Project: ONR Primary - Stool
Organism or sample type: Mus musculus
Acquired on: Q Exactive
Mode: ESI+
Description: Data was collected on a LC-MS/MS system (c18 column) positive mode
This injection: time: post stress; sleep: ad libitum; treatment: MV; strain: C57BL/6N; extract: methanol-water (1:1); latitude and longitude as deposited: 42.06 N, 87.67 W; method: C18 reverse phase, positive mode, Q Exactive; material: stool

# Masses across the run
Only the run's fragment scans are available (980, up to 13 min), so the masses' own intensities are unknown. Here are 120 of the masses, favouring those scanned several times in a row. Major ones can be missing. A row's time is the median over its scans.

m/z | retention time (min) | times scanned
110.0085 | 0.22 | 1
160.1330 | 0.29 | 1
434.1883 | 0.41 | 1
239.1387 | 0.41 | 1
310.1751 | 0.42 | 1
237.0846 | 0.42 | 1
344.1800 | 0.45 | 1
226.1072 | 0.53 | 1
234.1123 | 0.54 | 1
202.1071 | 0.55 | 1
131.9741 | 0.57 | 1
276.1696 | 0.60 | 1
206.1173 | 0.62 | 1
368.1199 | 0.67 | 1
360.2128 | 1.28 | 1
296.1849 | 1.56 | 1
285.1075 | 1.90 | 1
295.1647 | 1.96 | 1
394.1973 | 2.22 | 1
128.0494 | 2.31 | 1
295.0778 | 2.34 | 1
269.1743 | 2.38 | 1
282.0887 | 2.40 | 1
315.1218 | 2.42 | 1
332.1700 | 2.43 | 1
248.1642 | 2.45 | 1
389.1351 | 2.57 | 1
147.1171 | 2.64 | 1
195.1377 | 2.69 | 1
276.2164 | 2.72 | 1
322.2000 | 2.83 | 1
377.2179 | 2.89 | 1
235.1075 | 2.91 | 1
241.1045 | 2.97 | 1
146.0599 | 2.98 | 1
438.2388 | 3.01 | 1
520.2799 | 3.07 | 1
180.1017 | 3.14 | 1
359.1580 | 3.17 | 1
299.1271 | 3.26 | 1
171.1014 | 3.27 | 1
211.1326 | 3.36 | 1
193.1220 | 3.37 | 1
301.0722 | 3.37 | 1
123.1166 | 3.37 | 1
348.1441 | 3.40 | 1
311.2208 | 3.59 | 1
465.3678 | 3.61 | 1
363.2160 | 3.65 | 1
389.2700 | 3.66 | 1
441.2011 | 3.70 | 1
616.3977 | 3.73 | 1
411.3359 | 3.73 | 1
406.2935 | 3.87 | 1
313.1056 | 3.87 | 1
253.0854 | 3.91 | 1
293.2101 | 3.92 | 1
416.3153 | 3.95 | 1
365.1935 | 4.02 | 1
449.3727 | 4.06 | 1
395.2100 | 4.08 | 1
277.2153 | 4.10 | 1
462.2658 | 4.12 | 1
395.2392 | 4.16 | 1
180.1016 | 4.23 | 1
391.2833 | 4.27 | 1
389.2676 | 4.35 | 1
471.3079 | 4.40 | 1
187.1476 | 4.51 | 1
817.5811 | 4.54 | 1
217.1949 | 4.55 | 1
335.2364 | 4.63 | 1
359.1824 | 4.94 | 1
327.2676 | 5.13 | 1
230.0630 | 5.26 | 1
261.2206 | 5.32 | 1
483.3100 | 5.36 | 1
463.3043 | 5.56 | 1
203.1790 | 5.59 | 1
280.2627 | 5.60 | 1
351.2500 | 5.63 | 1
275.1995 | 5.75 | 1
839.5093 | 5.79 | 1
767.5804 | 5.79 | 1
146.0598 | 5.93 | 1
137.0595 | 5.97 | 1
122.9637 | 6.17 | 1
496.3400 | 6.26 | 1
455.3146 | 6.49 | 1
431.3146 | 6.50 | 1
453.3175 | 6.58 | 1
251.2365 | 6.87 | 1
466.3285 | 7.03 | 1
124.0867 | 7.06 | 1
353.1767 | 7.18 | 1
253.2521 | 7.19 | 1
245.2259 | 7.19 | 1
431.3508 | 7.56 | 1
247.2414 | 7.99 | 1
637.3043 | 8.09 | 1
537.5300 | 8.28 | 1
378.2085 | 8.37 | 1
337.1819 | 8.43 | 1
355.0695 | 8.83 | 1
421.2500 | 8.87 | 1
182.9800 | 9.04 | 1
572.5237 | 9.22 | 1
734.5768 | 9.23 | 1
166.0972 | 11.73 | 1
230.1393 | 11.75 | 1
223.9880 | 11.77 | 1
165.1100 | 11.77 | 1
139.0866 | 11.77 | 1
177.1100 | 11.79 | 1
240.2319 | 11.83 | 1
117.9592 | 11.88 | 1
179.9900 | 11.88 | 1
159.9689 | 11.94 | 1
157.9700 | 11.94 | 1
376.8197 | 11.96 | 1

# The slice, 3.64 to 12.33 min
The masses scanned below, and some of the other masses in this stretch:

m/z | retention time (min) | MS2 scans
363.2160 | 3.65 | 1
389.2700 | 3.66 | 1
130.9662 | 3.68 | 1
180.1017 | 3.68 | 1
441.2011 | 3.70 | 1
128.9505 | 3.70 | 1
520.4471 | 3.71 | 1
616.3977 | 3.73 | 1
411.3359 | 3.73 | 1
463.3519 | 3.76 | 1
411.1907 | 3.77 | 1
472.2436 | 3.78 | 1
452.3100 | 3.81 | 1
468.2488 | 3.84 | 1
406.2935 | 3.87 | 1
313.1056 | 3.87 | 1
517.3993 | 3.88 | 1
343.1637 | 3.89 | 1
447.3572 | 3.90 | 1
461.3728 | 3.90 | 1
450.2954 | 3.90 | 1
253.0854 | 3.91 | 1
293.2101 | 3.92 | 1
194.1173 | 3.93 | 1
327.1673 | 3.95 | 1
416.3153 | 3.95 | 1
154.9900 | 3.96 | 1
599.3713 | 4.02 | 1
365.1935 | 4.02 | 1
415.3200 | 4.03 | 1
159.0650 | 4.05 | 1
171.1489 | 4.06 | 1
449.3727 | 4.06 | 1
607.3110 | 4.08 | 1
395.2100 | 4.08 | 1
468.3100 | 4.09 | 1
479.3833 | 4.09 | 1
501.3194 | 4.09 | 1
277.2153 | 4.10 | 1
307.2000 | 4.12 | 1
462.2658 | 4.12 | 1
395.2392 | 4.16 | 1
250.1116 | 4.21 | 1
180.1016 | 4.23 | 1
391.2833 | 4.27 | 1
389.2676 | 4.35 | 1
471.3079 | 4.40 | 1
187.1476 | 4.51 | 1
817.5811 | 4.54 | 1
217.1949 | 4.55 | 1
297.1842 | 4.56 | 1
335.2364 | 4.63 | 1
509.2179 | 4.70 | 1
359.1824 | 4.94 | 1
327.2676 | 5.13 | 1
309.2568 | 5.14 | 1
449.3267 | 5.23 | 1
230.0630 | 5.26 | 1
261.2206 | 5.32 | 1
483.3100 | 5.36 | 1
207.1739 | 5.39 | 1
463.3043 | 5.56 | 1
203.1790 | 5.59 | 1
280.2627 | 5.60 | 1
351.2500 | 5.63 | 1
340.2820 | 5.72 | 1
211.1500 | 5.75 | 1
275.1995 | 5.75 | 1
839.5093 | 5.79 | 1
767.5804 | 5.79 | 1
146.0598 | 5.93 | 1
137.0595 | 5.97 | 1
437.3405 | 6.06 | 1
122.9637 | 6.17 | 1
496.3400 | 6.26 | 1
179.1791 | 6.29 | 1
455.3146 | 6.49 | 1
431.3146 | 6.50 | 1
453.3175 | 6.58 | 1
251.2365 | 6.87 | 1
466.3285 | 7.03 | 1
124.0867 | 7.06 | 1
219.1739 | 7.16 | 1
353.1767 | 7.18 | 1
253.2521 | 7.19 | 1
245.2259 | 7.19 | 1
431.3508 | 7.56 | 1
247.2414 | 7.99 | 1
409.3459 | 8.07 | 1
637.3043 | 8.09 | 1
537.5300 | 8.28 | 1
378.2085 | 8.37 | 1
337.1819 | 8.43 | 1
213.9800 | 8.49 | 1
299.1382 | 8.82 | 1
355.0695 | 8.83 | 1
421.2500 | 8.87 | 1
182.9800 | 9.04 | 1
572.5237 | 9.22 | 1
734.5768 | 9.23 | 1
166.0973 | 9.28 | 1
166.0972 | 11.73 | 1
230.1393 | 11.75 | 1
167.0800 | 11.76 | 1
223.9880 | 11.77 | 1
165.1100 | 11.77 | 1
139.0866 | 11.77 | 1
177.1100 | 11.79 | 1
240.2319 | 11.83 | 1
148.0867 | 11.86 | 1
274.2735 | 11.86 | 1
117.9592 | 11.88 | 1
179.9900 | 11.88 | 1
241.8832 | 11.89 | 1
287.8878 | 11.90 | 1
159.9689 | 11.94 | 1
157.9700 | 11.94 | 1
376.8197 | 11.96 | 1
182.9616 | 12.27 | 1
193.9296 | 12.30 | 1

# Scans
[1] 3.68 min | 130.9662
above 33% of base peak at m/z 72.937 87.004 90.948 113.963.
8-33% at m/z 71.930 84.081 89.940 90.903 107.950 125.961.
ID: Likely inorganic or metal-containing ion.

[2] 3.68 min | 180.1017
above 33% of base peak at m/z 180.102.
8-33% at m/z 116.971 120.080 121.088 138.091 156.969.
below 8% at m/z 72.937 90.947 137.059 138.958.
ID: Composition C10H14NO2+; not identified further.

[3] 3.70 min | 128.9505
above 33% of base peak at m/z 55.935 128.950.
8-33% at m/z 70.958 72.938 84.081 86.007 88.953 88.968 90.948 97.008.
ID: Likely inorganic or metal-containing ion.

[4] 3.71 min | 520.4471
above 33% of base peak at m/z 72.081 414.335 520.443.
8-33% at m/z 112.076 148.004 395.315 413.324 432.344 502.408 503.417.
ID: Fragments with one fitting formula: 112.076 C6H10NO+, 72.081 C4H10N+.

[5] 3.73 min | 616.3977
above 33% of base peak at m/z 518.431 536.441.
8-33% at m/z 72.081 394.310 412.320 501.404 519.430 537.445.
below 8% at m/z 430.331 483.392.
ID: Ion C31H58N3O7S+, likely [M+H]+ of C31H57N3O7S; structure open.
Candidates for C31H57N3O7S [M+H]+, with the chance of each: CC(CCC(=O)NCCCCNCCCN)C1CCC2C3C(O)CC4CC(OS(=O)(=O)O)CCC4(C)C3CC(O)C12C (in silico) 0.07 | CC(CCC(=O)NCCCNCCCCN)C1CCC2C3C(O)CC4CC(OS(=O)(=O)O)CCC4(C)C3CC(O)C12C (in silico) 0.07 | something else 0.86
Fragment ions: 72.081: C4H10N+ | 394.310: C19H44N3O3S+ | 430.331: C27H44NO3+ | 518.431: C31H56N3O3+ loss of H2O4S | 536.441: C31H58N3O4+ loss of SO3

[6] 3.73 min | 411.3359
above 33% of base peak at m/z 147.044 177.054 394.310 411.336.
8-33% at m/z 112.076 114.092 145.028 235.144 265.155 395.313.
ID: Mass differences fit NH3 to 394.310. Fragments with one fitting formula: 114.092 C6H12NO+, 112.076 C6H10NO+.

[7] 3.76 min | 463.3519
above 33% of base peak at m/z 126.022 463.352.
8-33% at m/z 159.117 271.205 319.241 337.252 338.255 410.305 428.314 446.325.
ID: Best ion formula, uncertain: C27H47N2O4+.
Fragment ions: 159.117: C12H15+ | 271.205: C19H27O+ | 319.241: C24H31+ | 337.252: C24H33O+ | 338.255: C19H34N2O3+• | 410.305: C27H40NO2+ loss of 2 H2O + NH3 | 428.314: C27H42NO3+ loss of H2O + NH3 | 446.325: C27H44NO4+ loss of NH3 | 463.352: precursor

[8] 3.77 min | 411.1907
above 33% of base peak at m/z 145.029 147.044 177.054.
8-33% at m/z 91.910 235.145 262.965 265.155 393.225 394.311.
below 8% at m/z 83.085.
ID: [M+H]+ of C23H26N2O5; best candidate, uncertain: COc1cc(C=CC(=O)NCCCCNC(=O)C=Cc2ccc(O)cc2)ccc1O.
Candidates for C23H26N2O5 [M+H]+, with the chance of each: COc1cc(C=CC(=O)NCCCCNC(=O)C=Cc2ccc(O)cc2)ccc1O 0.70 | Coumaroyl feruloylputrescine, COc1cc(C=CC(=O)N(CCCCN)C(=O)C=Cc2ccc(O)cc2)ccc1O 0.04 | something else 0.26
Fragment ions: 83.085: C6H11+ | 145.029: C9H5O2+ | 147.044: C9H7O2+ | 177.054: C10H9O3+ | 235.145: C13H19N2O2+ | 265.155: C14H21N2O3+

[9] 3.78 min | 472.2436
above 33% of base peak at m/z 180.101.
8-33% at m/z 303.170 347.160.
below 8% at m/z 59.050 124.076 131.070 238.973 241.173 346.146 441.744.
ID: Best ion formula, uncertain: C25H34N3O6+. Another ion of the same compound would help confirm this.
Fragment ions: 59.050: C3H7O+ | 124.076: C7H10NO+ | 180.101: C10H14NO2+ | 303.170: C17H23N2O3+ | 347.160: C18H23N2O5+

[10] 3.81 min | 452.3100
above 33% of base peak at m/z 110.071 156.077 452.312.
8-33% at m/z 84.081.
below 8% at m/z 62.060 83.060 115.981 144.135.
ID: Best ion formula, uncertain: C24H42N3O5+. Another ion of the same compound would help confirm this.
Fragment ions: 62.060: C2H8NO+ | 83.060: C4H7N2+ | 84.081: C5H10N+ | 110.071: C5H8N3+ | 156.077: C6H10N3O2+ | 452.312: precursor

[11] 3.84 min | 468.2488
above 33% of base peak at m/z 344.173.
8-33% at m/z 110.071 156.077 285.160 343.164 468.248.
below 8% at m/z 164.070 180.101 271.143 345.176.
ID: Ranked ion formulas (unconfirmed): C26H34N3O5+, score 0.78. The first would be C26H33N3O5 as [M+H]+. Assuming C26H34N3O5+: fragments: 343.164 C19H23N2O4+, 285.160 C17H21N2O2+, 156.077 C6H10N3O2+, 110.071 C5H8N3+.

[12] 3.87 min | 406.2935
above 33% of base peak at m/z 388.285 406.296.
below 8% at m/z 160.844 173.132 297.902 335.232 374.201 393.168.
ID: Best ion formula, uncertain: C24H40NO4+.
Fragment ions: 173.132: C13H17+ | 388.285: C24H38NO3+ loss of H2O | 406.296: precursor

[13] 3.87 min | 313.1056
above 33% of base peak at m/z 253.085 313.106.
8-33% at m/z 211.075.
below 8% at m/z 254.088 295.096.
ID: Best ion formula, uncertain: C18H17O5+.
Candidates for C18H16O5 [M+H]+, with the chance of each: Combretastatin D-1, O=C1CCc2ccc(O)c(c2)Oc2ccc(cc2)C2OC2CO1 0.26 | O=C1CCc2ccc(O)c(c2)Oc2cccc(c2)C2OC2CO1 0.04 | something else 0.70
Fragment ions: 211.075: C14H11O2+ | 253.085: C16H13O3+ loss of C2H4O2 | 313.106: precursor

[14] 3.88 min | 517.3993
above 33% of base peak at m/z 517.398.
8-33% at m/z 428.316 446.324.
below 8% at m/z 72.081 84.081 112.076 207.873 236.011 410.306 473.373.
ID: Best ion formula, uncertain: C31H53N2O4+.
Candidates for C31H52N2O4 [M+H]+, with the chance of each: CCCCCCCCCCCCCCCC(=O)NC(CN1CCCC1)C(O)c1ccc2c(c1)OCCO2 0.38 | COCC1(C)C(NC(=O)C(C)C)CC=C2CC3C(=O)CC4(C)C(C(C)N(C)C)C(O)CC4(C)C3CCC21 0.07 | CCC(C)C(=O)NC1CC=C2CC3C(=O)CC4(C)C(C(C)N(C)C)C(O)CC4(C)C3CCC2C1(C)CO 0.06 | something else 0.49
Fragment ions: 72.081: C4H10N+ | 84.081: C5H10N+ | 112.076: C6H10NO+ | 428.316: C27H42NO3+ loss of C4H11NO | 446.324: C27H44NO4+ loss of C4H9N | 473.373: C29H49N2O3+ loss of C2H4O | 517.398: precursor

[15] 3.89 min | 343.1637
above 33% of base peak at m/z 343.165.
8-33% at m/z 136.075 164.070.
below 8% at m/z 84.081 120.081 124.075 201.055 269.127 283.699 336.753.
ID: Ion C19H23N2O4+, likely [M+H]+ of C19H22N2O4; structure open.
Candidates for C19H22N2O4 [M+H]+, with the chance of each: CCOC(=O)C(NC(=O)Cn1c(C)cc(=O)cc1C)c1ccccc1 0.22 | CCCOC(=O)c1ccc(NC(=O)Cn2c(C)cc(=O)cc2C)cc1 0.09 | CCCOC(=O)c1cccc(NC(=O)Cn2c(C)cc(=O)cc2C)c1 0.06 | something else 0.63
Fragment ions: 84.081: C5H10N+ | 120.081: C8H10N+ | 124.075: C7H10NO+ | 136.075: C8H10NO+ | 164.070: C9H10NO2+ | 201.055: C12H9O3+ | 269.127: C16H17N2O2+ loss of C3H6O2 | 343.165: precursor

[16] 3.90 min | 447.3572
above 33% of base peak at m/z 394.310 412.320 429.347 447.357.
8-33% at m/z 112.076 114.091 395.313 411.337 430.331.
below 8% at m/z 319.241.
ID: [M+H-H2O]+ of C27H48N2O4; best candidate, uncertain: 1,3-diaminopropane-CA, CC(CCC(=O)NCCCN)C1CCC2C3C(O)CC4CC(O)CCC4(C)C3CC(O)C12C. Class: Steroids and steroid derivatives.
Candidates, with the chance of each: 1,3-diaminopropane-CA, CC(CCC(=O)NCCCN)C1CCC2C3C(O)CC4CC(O)CCC4(C)C3CC(O)C12C as [M+H-H2O]+ 0.61 | CC(CCC(=O)NCCCN)C1CCC2C3CCC4CC(=O)CCC4(C)C3CC(O)C12C as [M+H]+ (in silico) 0.03 | something else 0.36
Fragment ions: 112.076: C6H10NO+ | 114.091: C6H12NO+ | 319.241: C24H31+ | 394.310: C27H40NO+ loss of 2 H2O + NH3 | 411.337: C27H43N2O+ loss of 2 H2O | 412.320: C27H42NO2+ loss of H2O + NH3 | 429.347: C27H45N2O2+ loss of H2O | 430.331: C27H44NO3+ loss of NH3 | 447.357: precursor

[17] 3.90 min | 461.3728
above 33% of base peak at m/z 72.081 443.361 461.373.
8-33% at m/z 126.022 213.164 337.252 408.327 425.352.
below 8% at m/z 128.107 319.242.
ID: Likely Putrescine-CA, CC(CCC(=O)NCCCCN)C1CCC2C3C(O)CC4CC(O)CCC4(C)C3CC(O)C12C or a close isomer (C28H50N2O4, [M+H-H2O]+).
Candidates, with the chance of each: Putrescine-CA, CC(CCC(=O)NCCCCN)C1CCC2C3C(O)CC4CC(O)CCC4(C)C3CC(O)C12C as [M+H-H2O]+ 0.40 | CC(CCC(=O)NCCCCN)C1CCC2C3CCC4CC(=O)CCC4(C)C3CC(O)C12C as [M+H]+ (in silico) 0.03 | something else 0.57
Fragment ions: 72.081: C4H10N+ | 128.107: C7H14NO+ | 213.164: C16H21+ | 408.327: C28H42NO+ loss of 2 H2O + NH3 | 425.352: C28H45N2O+ loss of 2 H2O | 443.361: C28H47N2O2+ loss of H2O | 461.373: precursor

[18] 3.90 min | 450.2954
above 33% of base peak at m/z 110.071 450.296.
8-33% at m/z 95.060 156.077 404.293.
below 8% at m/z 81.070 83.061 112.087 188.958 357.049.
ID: Ion C24H40N3O5+, likely [M+H]+ of C24H39N3O5; structure open.
Fragment ions: 81.070: C6H9+ | 83.061: C4H7N2+ | 95.060: C5H7N2+ | 110.071: C5H8N3+ | 112.087: C5H10N3+ | 156.077: C6H10N3O2+ | 450.296: precursor

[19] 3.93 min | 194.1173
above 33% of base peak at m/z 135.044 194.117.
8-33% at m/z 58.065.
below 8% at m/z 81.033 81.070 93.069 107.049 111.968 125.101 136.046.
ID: Tentatively (4-carboxyphenyl)methyl-trimethylazanium, C[N+](C)(C)Cc1ccc(C(=O)O)cc1 or a related isomer (C11H16NO2, [M]+).
Candidates for C11H16NO2 [M]+, with the chance of each: (4-carboxyphenyl)methyl-trimethylazanium, C[N+](C)(C)Cc1ccc(C(=O)O)cc1 0.49 | (3-carboxyphenyl)methyl-trimethylazanium, C[N+](C)(C)Cc1cccc(C(=O)O)c1 0.06 | something else 0.45
Fragment ions: 58.065: C3H8N+ | 107.049: C7H7O+ loss of C4H9NO | 135.044: C8H7O2+ loss of C3H9N | 194.117: precursor

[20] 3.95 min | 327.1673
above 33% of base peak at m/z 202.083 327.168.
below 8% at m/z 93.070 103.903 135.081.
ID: Ion C17H24N2NaO3+, likely [M+Na]+ of C17H24N2O3; structure open.
Fragment ions: 93.070: C7H9+ | 135.081: C9H11O+ | 202.083: C10H13NNaO2+ | 327.168: precursor

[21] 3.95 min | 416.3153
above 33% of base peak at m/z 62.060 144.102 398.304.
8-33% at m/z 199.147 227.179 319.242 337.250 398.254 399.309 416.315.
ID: [M+H-2H2O]+ of C26H45NO5, probably CC(CCC(=O)OCCN)C1CCC2C3C(O)CC4CC(O)CCC4(C)C3CC(O)C12C. Class: Steroids and steroid derivatives.
Candidates for C26H45NO5 [M+H-2H2O]+, with the chance of each: CC(CCC(=O)OCCN)C1CCC2C3C(O)CC4CC(O)CCC4(C)C3CC(O)C12C 0.80 | something else 0.20
Fragment ions: 62.060: C2H8NO+ | 144.102: C7H14NO2+ (piece *C(C)CCC(=O)OCCN) | 199.147: C15H19+ | 227.179: C17H23+ | 319.242: C24H31+ | 398.304: C26H40NO2+ loss of H2O | 416.315: precursor

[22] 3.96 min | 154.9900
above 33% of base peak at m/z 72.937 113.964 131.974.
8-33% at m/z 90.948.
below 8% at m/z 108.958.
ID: Likely inorganic or metal-containing ion.

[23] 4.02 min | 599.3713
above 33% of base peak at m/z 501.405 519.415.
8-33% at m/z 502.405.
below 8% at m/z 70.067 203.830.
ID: Ion C31H55N2O7S+, likely [M+H]+ of C31H54N2O7S; structure open.
Fragment ions: 501.405: C31H53N2O3+ loss of H2O4S | 519.415: C31H55N2O4+ loss of SO3

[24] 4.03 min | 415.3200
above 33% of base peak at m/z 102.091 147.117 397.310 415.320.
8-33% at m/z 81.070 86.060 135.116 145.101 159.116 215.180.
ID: Best ion formula, uncertain: C27H43O3+.
Fragment ions: 81.070: C6H9+ | 135.116: C10H15+ | 145.101: C11H13+ | 147.117: C11H15+ | 159.116: C12H15+ | 215.180: C16H23+ | 397.310: C27H41O2+ loss of H2O | 415.320: precursor

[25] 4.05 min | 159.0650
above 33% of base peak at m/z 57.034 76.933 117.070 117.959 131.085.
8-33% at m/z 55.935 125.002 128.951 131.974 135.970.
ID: Best ion formula, uncertain: C7H11O4+. This scan alone may not settle the call.

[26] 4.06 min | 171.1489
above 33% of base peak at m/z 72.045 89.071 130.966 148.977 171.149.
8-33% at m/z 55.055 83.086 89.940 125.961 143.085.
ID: [M+H]+ of C9H18N2O; best candidate, uncertain: 3-Cyclohexyl-1,1-dimethylurea, CN(C)C(=O)NC1CCCCC1.

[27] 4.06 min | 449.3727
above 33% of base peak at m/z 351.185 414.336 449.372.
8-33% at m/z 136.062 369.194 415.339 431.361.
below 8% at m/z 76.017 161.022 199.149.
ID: Ion C27H49N2O3+, likely [M+H]+ of C27H48N2O3; structure open. Class: Steroids and steroid derivatives. This scan alone may not settle the call.
Candidates for C27H48N2O3 [M+H]+, with the chance of each: CC(CCC(=O)NCCCN)C1CCC2C3CC(O)C4CC(O)CCC4(C)C3CCC12C (in silico) 0.10 | CC(CCC(=O)NCCCN)C1CCC2C3CCC4CC(O)CCC4(C)C3CC(O)C12C (in silico) 0.08 | something else 0.82
Fragment ions: 199.149: C15H19+ | 414.336: C27H44NO2+ loss of H2O + NH3 | 431.361: C27H47N2O2+ loss of H2O | 449.372: precursor

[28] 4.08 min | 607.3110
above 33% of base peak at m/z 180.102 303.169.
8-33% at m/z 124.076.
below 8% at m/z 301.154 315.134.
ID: Best ion formula, uncertain: C33H43N4O7+.
Fragment ions: 124.076: C7H10NO+ | 180.102: C10H14NO2+ | 303.169: C17H23N2O3+

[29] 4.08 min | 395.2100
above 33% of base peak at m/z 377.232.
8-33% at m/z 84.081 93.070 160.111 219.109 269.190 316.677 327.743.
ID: Fragments with one fitting formula: 160.111 C11H14N+, 93.070 C7H9+, 84.081 C5H10N+. Possible markers: 84.081 (lysine or pipecolate immonium).

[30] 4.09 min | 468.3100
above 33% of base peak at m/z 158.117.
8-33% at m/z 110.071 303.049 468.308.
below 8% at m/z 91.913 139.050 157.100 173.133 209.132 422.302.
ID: Best ion formula, uncertain: C29H42NO4+. This scan alone may not settle the call.
Fragment ions: 157.100: C12H13+ | 158.117: C8H16NO2+ | 173.133: C13H17+ | 209.132: C16H17+ | 468.308: precursor

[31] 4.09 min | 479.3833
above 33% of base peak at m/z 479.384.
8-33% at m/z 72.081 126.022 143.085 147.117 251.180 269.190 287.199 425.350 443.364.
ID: Likely Putrescine-CA, CC(CCC(=O)NCCCCN)C1CCC2C3C(O)CC4CC(O)CCC4(C)C3CC(O)C12C or a close isomer (C28H50N2O4, [M+H]+).
Candidates for C28H50N2O4 [M+H]+, with the chance of each: Putrescine-CA, CC(CCC(=O)NCCCCN)C1CCC2C3C(O)CC4CC(O)CCC4(C)C3CC(O)C12C 0.18 | CC(CCC(=O)NCCCCN)C1CCC2C3C(O)C(O)C4CC(O)CCC4(C)C3CCC12C (in silico) 0.13 | something else 0.69
Fragment ions: 72.081: C4H10N+ | 143.085: C11H11+ | 147.117: C11H15+ | 251.180: C19H23+ | 425.350: C28H45N2O+ loss of 3 H2O | 443.364: C28H47N2O2+ loss of 2 H2O | 479.384: precursor

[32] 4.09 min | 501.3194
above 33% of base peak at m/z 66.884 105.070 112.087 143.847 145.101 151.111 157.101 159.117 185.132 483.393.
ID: Best ion formula, uncertain: C30H45O6+.
Fragment ions: 105.070: C8H9+ | 145.101: C11H13+ | 151.111: C10H15O+ | 157.101: C12H13+ | 159.117: C12H15+ | 185.132: C14H17+

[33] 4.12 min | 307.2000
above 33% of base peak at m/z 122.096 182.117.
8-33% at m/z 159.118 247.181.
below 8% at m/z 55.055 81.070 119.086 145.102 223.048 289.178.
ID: Ranked ion formulas (unconfirmed): C17H27N2O3+, score 0.57. The first would be C17H26N2O3 as [M+H]+. Assuming C17H27N2O3+: peaks explained: 247.181 C15H23N2O+, 182.117 C10H16NO2+, 122.096 C8H12N+, 119.086 C9H11+, 81.070 C6H9+, 55.055 C4H7+.

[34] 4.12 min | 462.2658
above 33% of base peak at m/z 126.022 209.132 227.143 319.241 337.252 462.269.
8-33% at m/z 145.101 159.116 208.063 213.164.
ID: Best ion formula, uncertain: C26H40NO4S+.
Fragment ions: 126.022: C2H8NO3S+ | 145.101: C11H13+ | 159.116: C12H15+ | 208.063: C7H14NO4S+ | 209.132: C16H17+ | 213.164: C16H21+ | 227.143: C16H19O+ | 319.241: C24H31+ | 337.252: C24H33O+ | 462.269: precursor

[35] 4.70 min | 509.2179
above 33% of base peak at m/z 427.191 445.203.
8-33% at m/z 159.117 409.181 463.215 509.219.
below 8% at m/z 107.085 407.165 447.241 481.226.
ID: Mass differences fit CH2O2 + H2O to 445.203. Fragments with one fitting formula: 159.117 C12H15+, 107.085 C8H11+.

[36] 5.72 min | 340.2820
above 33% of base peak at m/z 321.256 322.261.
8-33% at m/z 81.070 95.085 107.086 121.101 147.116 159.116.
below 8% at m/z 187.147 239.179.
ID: Fragments with one fitting formula: 121.101 C9H13+, 107.086 C8H11+, 95.085 C7H11+, 81.070 C6H9+.

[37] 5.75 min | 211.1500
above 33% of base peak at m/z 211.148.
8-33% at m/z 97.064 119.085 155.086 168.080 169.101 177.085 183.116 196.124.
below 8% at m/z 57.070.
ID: Fragments with one fitting formula: 155.086 C12H11+, 57.070 C4H9+.

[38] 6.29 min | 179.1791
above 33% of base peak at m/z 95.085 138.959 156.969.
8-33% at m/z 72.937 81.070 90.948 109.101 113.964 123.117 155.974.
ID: Composition C13H23+; not identified further. This scan alone may not settle the call. Some main peaks are unassigned, so the spectrum may be mixed.

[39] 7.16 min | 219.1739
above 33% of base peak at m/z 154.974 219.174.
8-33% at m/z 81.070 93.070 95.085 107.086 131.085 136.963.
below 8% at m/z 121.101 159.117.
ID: Composition C15H23O+; not identified further.
Fragment ions: 81.070: C6H9+ | 93.070: C7H9+ | 95.085: C7H11+ | 107.086: C8H11+ | 121.101: C9H13+ loss of C6H10O | 131.085: C10H11+ loss of C5H12O | 159.117: C12H15+ loss of C3H8O | 219.174: precursor

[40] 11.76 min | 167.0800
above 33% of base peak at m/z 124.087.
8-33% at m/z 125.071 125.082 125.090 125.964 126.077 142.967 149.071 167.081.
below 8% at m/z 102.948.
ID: Mass differences fit H2O to 149.071. Fragments with one fitting formula: 125.082 C5H9N4+, 125.071 C6H9N2O+.

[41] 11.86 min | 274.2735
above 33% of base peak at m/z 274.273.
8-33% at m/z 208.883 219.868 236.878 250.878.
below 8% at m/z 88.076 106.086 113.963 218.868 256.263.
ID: Composition C16H36NO2+; not identified further.

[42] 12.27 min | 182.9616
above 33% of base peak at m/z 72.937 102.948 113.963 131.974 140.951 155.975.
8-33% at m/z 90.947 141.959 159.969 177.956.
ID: Likely inorganic or metal-containing ion.

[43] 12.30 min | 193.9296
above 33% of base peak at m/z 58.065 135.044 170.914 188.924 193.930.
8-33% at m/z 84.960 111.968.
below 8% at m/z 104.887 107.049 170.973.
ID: Not annotated.

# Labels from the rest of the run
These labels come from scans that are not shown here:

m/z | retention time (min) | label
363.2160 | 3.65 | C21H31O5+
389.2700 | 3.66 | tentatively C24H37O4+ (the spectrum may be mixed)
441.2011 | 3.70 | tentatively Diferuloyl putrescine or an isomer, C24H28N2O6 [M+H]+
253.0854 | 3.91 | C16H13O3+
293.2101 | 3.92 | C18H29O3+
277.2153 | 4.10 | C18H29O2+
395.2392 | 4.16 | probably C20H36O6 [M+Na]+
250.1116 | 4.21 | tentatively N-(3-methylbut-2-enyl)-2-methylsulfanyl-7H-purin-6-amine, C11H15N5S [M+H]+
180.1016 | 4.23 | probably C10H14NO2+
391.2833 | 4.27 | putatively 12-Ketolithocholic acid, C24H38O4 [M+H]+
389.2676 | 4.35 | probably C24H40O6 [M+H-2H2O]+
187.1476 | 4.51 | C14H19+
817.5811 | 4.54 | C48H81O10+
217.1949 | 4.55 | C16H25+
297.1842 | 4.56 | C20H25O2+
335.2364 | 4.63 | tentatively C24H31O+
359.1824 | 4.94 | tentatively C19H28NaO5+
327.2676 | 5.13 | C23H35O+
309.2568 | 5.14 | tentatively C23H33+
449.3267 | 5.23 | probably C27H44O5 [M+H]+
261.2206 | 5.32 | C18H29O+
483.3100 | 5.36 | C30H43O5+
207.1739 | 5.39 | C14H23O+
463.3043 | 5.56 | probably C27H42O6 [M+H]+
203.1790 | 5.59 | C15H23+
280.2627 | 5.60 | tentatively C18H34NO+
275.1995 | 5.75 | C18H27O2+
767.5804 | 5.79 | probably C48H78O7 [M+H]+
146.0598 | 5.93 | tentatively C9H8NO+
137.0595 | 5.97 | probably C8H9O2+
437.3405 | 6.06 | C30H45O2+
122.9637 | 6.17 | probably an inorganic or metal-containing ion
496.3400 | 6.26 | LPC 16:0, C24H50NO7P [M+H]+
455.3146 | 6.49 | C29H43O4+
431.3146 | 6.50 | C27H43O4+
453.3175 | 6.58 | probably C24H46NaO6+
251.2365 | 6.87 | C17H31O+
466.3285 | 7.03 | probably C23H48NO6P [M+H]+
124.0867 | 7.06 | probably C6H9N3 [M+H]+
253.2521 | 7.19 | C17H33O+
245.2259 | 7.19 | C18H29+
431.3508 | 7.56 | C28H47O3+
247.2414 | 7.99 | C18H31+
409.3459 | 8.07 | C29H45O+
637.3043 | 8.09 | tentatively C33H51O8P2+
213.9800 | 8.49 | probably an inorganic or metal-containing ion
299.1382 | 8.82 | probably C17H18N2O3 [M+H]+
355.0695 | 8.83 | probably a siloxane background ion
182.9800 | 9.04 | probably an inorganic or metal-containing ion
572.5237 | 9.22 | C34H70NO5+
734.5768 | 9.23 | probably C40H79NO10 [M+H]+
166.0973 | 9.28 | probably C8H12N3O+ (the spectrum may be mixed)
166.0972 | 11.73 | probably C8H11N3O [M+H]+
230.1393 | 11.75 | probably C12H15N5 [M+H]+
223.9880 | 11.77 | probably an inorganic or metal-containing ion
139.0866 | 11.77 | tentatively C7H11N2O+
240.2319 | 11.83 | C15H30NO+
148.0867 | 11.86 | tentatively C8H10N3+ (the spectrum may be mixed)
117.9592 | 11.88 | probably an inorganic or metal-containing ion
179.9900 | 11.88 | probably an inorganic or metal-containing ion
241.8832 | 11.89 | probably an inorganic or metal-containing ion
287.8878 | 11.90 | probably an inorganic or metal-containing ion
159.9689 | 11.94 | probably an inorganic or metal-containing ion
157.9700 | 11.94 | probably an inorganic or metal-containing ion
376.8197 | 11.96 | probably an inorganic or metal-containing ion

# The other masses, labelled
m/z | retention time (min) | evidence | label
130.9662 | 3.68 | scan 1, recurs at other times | probably an inorganic or metal-containing ion (perhaps background, or a peak's tail)
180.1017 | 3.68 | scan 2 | probably C10H14NO2+
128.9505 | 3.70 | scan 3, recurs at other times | probably an inorganic or metal-containing ion (perhaps background, or a peak's tail)
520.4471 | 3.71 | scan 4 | unknown
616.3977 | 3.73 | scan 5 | probably C31H57N3O7S [M+H]+
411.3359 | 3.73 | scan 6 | unknown
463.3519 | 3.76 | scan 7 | tentatively C27H47N2O4+
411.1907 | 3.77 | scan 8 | tentatively COc1cc(C=CC(=O)NCCCCNC(=O)C=Cc2ccc(O)cc2)ccc1O, C23H26N2O5 [M+H]+
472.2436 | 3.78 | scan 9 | tentatively C25H34N3O6+
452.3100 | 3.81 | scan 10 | tentatively C24H42N3O5+
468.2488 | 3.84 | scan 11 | unknown
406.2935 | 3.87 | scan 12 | tentatively C24H40NO4+
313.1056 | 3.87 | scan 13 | tentatively C18H17O5+
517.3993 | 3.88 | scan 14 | tentatively C31H53N2O4+
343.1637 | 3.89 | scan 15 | probably C19H22N2O4 [M+H]+
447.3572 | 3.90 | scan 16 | tentatively 1,3-diaminopropane-CA, C27H48N2O4 [M+H-H2O]+
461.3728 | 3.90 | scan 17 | likely Putrescine-CA or an isomer, C28H50N2O4 [M+H-H2O]+
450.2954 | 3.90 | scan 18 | probably C24H39N3O5 [M+H]+
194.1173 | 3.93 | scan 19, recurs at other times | tentatively (4-carboxyphenyl)methyl-trimethylazanium or an isomer, C11H16NO2 [M]+, usually a lab contaminant (perhaps background, or a peak's tail)
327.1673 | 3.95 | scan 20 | probably C17H24N2O3 [M+Na]+
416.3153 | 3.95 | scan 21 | likely CC(CCC(=O)OCCN)C1CCC2C3C(O)CC4CC(O)CCC4(C)C3CC(O)C12C, C26H45NO5 [M+H-2H2O]+
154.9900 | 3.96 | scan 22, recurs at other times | probably an inorganic or metal-containing ion (perhaps background, or a peak's tail)
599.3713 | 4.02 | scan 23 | probably C31H54N2O7S [M+H]+
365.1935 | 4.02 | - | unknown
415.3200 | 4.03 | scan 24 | tentatively C27H43O3+
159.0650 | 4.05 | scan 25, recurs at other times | tentatively C7H11O4+ (perhaps background, or a peak's tail)
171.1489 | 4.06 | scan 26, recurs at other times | tentatively 3-Cyclohexyl-1,1-dimethylurea, C9H18N2O [M+H]+ (perhaps background, or a peak's tail)
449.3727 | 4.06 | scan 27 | probably C27H48N2O3 [M+H]+
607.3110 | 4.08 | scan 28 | tentatively C33H43N4O7+
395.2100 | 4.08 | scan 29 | unknown
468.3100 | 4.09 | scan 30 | tentatively C29H42NO4+
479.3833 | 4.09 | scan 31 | likely Putrescine-CA or an isomer, C28H50N2O4 [M+H]+
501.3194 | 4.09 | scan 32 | tentatively C30H45O6+
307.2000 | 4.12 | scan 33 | unknown
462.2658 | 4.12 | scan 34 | tentatively C26H40NO4S+
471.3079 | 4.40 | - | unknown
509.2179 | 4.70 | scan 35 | unknown
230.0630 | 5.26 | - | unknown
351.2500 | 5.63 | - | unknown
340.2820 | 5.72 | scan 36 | unknown
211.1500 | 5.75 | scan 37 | unknown
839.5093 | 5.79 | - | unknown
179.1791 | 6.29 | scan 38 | probably C13H23+ (the spectrum may be mixed)
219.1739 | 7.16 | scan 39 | C15H23O+
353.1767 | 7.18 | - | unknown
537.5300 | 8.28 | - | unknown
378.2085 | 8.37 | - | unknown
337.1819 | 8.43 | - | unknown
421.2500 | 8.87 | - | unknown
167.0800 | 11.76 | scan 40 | unknown
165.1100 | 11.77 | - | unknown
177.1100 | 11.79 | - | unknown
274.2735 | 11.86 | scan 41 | probably C16H36NO2+
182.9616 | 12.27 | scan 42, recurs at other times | probably an inorganic or metal-containing ion (perhaps background, or a peak's tail)
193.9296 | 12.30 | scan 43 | unknown